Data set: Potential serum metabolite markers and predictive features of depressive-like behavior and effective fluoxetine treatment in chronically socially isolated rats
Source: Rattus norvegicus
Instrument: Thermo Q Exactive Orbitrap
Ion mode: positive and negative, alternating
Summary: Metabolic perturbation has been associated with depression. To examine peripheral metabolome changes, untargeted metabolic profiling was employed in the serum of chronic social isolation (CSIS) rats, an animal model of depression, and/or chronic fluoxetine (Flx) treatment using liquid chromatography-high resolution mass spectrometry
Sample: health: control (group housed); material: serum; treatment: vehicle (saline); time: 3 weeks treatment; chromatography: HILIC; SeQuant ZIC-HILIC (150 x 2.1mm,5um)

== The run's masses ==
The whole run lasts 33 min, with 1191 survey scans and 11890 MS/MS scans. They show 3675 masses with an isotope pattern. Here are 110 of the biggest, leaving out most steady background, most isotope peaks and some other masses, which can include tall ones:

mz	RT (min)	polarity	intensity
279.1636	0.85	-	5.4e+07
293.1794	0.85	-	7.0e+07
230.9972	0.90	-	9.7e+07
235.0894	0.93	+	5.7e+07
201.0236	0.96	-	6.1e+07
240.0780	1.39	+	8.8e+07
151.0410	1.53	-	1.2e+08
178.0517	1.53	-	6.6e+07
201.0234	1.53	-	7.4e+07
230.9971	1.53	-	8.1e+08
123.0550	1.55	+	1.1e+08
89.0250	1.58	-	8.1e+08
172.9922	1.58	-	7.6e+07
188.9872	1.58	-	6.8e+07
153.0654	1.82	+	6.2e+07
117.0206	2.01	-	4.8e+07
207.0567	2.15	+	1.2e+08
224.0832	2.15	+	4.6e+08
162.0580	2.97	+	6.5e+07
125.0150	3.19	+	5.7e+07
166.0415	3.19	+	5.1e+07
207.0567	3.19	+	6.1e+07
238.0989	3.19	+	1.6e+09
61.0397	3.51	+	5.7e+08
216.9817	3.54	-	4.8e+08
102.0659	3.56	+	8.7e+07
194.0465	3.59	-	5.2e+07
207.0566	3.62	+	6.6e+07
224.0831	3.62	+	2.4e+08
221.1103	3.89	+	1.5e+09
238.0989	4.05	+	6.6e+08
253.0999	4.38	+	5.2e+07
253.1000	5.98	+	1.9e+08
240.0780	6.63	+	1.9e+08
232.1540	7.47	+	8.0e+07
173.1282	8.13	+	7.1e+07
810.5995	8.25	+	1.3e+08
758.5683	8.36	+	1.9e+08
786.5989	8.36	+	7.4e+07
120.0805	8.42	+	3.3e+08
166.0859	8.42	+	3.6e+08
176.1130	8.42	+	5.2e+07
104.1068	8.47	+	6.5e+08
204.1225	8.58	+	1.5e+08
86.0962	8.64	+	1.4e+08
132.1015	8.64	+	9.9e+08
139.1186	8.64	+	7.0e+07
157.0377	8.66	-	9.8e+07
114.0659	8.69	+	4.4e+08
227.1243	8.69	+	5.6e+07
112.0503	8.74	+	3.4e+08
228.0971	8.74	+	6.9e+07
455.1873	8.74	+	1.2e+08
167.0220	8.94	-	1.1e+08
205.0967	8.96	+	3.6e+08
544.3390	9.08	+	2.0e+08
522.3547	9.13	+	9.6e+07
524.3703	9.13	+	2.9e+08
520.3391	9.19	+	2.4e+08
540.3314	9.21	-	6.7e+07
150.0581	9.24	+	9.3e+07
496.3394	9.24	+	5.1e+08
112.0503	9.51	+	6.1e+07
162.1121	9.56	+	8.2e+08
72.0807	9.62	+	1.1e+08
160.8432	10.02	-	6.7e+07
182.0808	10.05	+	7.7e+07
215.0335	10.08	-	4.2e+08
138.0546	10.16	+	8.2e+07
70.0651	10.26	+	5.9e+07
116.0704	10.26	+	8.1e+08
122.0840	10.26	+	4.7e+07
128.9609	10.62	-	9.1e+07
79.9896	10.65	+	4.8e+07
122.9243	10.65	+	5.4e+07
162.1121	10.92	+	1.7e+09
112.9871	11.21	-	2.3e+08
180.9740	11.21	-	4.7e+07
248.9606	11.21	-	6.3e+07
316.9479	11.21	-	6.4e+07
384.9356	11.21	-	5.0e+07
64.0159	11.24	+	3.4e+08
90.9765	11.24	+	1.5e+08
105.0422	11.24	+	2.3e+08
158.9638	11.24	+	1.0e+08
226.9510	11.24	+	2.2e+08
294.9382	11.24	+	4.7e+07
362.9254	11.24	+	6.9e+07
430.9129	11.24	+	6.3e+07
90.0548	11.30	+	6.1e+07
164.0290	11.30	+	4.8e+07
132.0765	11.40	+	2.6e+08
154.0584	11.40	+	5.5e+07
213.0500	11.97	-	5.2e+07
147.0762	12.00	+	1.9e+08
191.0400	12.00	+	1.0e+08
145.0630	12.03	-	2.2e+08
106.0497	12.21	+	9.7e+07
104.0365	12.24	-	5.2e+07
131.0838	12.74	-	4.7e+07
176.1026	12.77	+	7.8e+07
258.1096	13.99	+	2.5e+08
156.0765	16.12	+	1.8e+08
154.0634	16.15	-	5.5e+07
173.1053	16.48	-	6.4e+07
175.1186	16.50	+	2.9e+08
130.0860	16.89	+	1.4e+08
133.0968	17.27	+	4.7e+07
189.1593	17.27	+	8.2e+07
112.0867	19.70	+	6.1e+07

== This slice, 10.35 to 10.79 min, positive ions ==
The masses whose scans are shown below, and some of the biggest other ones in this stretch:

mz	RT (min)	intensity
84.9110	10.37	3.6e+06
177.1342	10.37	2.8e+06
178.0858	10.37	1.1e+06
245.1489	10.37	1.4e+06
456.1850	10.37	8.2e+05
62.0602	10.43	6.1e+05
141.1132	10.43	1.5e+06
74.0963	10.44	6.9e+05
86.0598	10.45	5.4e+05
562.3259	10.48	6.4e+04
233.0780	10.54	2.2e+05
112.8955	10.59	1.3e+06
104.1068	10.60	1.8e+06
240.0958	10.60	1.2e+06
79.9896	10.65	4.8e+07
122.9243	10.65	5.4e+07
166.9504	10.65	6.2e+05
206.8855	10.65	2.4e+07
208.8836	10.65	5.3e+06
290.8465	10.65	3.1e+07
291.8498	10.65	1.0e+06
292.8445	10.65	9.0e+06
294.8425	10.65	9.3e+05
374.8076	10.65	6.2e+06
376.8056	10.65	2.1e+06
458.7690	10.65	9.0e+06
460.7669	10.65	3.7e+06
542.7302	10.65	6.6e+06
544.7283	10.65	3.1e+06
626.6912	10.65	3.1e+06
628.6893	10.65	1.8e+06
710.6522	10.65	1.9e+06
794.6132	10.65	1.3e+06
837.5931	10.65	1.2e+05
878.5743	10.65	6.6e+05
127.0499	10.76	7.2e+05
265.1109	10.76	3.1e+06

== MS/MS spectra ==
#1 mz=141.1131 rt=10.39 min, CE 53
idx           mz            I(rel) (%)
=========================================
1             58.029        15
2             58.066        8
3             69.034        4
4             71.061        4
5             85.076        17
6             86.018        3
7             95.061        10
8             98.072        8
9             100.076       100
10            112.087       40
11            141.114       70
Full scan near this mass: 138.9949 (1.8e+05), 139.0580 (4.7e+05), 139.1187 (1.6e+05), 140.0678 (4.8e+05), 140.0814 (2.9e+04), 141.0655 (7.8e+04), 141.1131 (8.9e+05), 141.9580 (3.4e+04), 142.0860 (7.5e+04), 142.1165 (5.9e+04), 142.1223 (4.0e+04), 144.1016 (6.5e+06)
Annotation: The ion is C6H13N4+.

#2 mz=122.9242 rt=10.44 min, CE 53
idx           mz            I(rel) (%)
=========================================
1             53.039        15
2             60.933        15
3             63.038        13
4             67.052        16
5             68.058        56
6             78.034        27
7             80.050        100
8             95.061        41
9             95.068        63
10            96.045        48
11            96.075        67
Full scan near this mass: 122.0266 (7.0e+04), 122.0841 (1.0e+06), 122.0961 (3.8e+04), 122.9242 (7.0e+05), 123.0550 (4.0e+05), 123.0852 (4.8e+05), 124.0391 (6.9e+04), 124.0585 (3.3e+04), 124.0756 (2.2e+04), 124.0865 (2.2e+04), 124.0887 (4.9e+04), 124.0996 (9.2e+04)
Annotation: No confident formula. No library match. The spectrum may be mixed.

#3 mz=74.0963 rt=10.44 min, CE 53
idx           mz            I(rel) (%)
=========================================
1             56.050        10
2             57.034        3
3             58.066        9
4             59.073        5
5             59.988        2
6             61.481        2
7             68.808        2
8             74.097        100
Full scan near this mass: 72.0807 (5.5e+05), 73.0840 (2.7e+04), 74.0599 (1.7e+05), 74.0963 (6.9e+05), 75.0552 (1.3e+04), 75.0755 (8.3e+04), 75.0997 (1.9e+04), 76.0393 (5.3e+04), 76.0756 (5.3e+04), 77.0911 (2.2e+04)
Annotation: Likely formula C4H11N ([M+H]+, ion C4H12N+).

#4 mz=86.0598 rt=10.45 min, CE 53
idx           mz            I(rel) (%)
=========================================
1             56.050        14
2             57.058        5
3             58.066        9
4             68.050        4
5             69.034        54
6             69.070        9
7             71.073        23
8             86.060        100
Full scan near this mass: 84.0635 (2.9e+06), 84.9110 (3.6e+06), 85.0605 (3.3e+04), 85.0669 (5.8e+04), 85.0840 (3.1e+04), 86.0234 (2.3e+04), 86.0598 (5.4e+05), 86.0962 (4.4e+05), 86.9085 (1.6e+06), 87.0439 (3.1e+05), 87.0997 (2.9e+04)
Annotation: Best ion formula, uncertain: C4H8NO+. Estimated probability 0.88.
Annotated peaks: 56.050 = C3H6N+ | 58.066 = C3H8N+ | 68.050 = C4H6N+ | 69.034 = C4H5O+ | 86.060 = C4H8NO+ precursor

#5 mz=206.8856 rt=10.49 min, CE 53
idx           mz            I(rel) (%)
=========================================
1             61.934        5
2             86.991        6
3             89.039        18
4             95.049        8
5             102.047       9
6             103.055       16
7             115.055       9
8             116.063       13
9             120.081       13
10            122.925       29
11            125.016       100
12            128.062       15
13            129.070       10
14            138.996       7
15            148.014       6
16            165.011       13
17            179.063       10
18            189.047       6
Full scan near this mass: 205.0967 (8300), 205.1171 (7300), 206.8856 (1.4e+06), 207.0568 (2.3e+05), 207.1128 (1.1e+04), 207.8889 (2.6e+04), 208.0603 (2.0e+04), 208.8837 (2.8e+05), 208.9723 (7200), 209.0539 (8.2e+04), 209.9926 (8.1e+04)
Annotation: No confident formula. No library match.

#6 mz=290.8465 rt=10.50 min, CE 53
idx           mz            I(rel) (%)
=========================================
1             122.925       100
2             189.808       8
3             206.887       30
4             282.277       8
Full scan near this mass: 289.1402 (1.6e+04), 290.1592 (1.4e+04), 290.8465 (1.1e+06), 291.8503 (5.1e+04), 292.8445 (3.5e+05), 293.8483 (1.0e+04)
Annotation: Reads as inorganic or metal-containing ion. Estimated probability 0.65.

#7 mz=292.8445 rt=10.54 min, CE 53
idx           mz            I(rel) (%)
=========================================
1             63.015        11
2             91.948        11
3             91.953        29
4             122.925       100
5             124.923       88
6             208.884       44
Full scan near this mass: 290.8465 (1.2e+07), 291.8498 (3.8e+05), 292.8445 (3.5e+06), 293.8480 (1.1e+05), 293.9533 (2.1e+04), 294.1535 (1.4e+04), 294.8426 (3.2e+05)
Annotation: Reads as inorganic or metal-containing ion. Estimated probability 0.80.

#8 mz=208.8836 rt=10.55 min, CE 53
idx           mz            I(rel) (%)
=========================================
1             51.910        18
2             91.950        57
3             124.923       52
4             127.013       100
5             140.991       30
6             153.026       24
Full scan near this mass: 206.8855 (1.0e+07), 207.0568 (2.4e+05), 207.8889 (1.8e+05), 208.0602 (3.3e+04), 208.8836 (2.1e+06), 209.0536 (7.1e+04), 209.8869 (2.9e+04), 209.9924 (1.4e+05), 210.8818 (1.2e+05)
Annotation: Reads as inorganic or metal-containing ion. This scan alone may not settle the call. Estimated probability 0.78.

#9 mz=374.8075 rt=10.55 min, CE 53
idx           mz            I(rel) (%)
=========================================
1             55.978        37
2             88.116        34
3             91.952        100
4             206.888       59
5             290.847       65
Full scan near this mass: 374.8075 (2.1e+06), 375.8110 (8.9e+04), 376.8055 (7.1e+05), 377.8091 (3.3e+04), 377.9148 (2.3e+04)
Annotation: Reads as inorganic or metal-containing ion. Estimated probability 0.65.

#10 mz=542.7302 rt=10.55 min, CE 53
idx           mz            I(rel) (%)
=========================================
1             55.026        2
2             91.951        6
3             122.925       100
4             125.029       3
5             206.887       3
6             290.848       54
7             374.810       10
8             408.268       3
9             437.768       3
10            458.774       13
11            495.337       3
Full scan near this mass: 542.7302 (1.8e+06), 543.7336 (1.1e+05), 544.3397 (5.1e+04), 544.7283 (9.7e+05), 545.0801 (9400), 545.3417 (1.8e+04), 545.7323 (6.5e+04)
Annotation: Reads as inorganic or metal-containing ion. Estimated probability 0.80.

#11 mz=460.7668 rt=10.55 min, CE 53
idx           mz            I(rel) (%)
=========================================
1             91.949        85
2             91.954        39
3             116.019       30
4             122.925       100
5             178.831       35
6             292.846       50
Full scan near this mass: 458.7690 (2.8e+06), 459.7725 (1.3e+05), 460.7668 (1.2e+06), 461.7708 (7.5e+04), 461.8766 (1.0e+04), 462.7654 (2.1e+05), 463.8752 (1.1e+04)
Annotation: Reads as inorganic or metal-containing ion. Estimated probability 0.65.

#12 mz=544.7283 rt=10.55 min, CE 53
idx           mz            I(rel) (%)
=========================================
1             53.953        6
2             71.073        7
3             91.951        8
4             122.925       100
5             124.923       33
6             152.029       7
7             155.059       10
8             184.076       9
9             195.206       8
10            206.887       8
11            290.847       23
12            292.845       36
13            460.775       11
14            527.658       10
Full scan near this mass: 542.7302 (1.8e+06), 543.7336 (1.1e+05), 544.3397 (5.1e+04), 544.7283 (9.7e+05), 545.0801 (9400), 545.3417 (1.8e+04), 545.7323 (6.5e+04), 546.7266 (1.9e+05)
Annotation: Reads as inorganic or metal-containing ion. Estimated probability 0.80.

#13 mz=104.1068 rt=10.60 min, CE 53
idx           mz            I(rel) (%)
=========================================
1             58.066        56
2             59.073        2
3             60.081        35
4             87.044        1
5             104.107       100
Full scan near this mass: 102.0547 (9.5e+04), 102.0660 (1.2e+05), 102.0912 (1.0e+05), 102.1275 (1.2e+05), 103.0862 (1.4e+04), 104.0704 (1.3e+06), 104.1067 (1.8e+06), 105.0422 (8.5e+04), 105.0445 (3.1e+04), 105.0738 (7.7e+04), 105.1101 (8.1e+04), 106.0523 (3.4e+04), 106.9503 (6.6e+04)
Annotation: Tentatively Choline, C[N+](C)(C)CCO or a related isomer (C5H14NO, [M]+). Estimated probability 0.62. Class: Organonitrogen compounds.
Annotated peaks: 58.066 = C3H8N+ | 60.081 = C3H10N+ | 104.107 = C5H14NO+ precursor
Structure candidates for C5H14NO [M]+, most likely first: 46% Choline, C[N+](C)(C)CCO | 54% something else

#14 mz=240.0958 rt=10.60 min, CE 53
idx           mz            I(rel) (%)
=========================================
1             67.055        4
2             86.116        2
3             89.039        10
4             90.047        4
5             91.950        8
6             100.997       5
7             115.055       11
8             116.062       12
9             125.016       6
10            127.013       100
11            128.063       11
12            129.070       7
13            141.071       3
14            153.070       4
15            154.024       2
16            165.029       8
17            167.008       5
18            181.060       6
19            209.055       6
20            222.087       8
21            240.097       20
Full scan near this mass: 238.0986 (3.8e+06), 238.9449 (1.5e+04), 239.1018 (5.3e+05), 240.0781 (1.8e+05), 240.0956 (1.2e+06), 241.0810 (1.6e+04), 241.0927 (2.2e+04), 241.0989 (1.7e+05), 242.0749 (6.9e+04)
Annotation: The ion is C13H17ClNO+. The selected precursor is its M+2 isotope peak.

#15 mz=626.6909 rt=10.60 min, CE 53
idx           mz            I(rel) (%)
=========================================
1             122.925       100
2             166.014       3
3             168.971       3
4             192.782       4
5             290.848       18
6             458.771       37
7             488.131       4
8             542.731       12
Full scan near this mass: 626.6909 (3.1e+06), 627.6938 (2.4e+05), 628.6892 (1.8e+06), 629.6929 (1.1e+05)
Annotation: Reads as inorganic or metal-containing ion. Estimated probability 0.80.

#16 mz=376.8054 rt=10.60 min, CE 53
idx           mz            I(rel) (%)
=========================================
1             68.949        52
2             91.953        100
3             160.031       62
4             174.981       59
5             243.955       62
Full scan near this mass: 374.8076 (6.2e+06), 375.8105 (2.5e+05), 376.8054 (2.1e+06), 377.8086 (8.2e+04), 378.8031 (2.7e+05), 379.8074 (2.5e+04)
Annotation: Reads as inorganic or metal-containing ion. Estimated probability 0.65.

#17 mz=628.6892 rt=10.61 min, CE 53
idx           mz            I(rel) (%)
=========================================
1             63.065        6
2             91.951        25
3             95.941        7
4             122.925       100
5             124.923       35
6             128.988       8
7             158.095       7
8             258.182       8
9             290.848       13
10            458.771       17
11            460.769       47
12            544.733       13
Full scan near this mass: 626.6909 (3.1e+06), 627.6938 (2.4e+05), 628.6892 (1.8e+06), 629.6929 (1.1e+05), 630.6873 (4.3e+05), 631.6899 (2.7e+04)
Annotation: Reads as inorganic or metal-containing ion. Estimated probability 0.80.

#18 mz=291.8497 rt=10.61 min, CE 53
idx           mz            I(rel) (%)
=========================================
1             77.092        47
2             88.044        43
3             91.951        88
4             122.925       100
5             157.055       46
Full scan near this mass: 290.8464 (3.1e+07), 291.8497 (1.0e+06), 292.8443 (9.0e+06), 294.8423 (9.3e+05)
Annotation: Reads as inorganic or metal-containing ion. This scan alone may not settle the call. Estimated probability 0.78.

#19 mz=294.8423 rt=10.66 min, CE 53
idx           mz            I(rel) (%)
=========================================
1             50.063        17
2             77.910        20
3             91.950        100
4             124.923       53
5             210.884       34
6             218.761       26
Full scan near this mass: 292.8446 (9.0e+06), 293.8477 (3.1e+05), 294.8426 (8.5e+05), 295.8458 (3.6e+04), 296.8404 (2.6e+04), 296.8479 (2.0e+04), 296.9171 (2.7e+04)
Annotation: Reads as inorganic or metal-containing ion. Estimated probability 0.80.

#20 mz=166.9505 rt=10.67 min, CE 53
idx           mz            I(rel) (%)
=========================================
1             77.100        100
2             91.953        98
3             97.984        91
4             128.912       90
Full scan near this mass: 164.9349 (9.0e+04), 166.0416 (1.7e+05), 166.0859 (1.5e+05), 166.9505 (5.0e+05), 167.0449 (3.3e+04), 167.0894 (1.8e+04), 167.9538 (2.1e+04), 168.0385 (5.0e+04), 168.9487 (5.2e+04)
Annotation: Reads as inorganic or metal-containing ion. Estimated probability 0.65.

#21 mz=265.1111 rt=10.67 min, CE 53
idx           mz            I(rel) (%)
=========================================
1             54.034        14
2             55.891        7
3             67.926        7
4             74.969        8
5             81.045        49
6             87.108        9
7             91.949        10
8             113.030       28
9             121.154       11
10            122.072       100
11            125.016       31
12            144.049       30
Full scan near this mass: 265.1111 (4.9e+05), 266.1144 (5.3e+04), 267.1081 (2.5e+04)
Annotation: The ion is C12H17N4OS+. Estimated probability 0.97. Class: Diazines.
Annotated peaks: 54.034 = C3H4N+ | 81.045 = C4H5N2+ | 122.072 = C6H8N3+ | 144.049 = C6H10NOS+

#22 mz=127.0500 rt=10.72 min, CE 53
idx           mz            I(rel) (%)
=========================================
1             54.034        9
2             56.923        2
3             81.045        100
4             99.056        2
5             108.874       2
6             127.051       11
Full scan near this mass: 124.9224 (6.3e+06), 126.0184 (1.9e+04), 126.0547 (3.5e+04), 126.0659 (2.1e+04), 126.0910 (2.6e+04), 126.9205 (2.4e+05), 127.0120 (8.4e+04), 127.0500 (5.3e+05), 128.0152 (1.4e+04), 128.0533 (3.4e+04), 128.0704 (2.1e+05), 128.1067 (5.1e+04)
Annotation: Likely formula C5H6N2O2 ([M+H]+, ion C5H7N2O2+). Estimated probability 1.00. Class: Azoles.
Annotated peaks: 54.034 = C3H4N+ | 81.045 = C4H5N2+ | 127.051 = C5H7N2O2+ precursor
Structure candidates for C5H6N2O2 [M+H]+, most likely first: 32% 4-imidazoleacetic acid, O=C(O)Cc1cnc[nH]1 | 12% 4,5-dihydropyrimidine-4-carboxylic acid, O=C(O)C1CC=NC=N1 | 56% something else

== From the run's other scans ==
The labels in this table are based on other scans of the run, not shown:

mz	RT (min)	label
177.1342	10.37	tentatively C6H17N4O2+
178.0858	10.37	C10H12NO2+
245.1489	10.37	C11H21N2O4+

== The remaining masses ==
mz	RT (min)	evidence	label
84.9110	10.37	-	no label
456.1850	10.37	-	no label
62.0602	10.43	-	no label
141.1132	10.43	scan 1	probably C6H13N4+
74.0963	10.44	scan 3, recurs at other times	probably C4H11N [M+H]+ (perhaps background, or a peak's tail)
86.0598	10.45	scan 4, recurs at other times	tentatively C4H8NO+ (perhaps background, or a peak's tail)
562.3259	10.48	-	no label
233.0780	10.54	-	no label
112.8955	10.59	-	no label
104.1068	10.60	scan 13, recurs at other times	tentatively Choline or an isomer, C5H14NO [M]+ (perhaps background, or a peak's tail)
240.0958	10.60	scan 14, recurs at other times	perhaps an isotope peak of C13H17ClNO+ (perhaps background, or a peak's tail)
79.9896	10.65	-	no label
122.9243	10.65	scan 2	no label
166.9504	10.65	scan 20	probably an inorganic or metal-containing ion
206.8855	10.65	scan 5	no label
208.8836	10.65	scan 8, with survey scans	probably an isotope peak of 206.8855
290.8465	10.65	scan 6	probably an inorganic or metal-containing ion
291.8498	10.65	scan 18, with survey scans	probably an isotope peak of 290.8465
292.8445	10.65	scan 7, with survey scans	probably an isotope peak of 290.8465
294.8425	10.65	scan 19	probably an inorganic or metal-containing ion
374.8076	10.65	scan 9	probably an inorganic or metal-containing ion
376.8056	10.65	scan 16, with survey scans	probably an isotope peak of 374.8076
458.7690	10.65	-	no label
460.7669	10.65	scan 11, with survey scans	probably an isotope peak of 458.7690
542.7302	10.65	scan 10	probably an inorganic or metal-containing ion
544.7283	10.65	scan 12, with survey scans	probably an isotope peak of 542.7302
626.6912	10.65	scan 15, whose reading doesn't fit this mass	no label
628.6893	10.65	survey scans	probably an isotope peak of 626.6912
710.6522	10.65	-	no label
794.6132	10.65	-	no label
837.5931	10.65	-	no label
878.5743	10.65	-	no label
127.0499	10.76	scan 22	probably C5H6N2O2 [M+H]+
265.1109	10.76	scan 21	C12H17N4OS+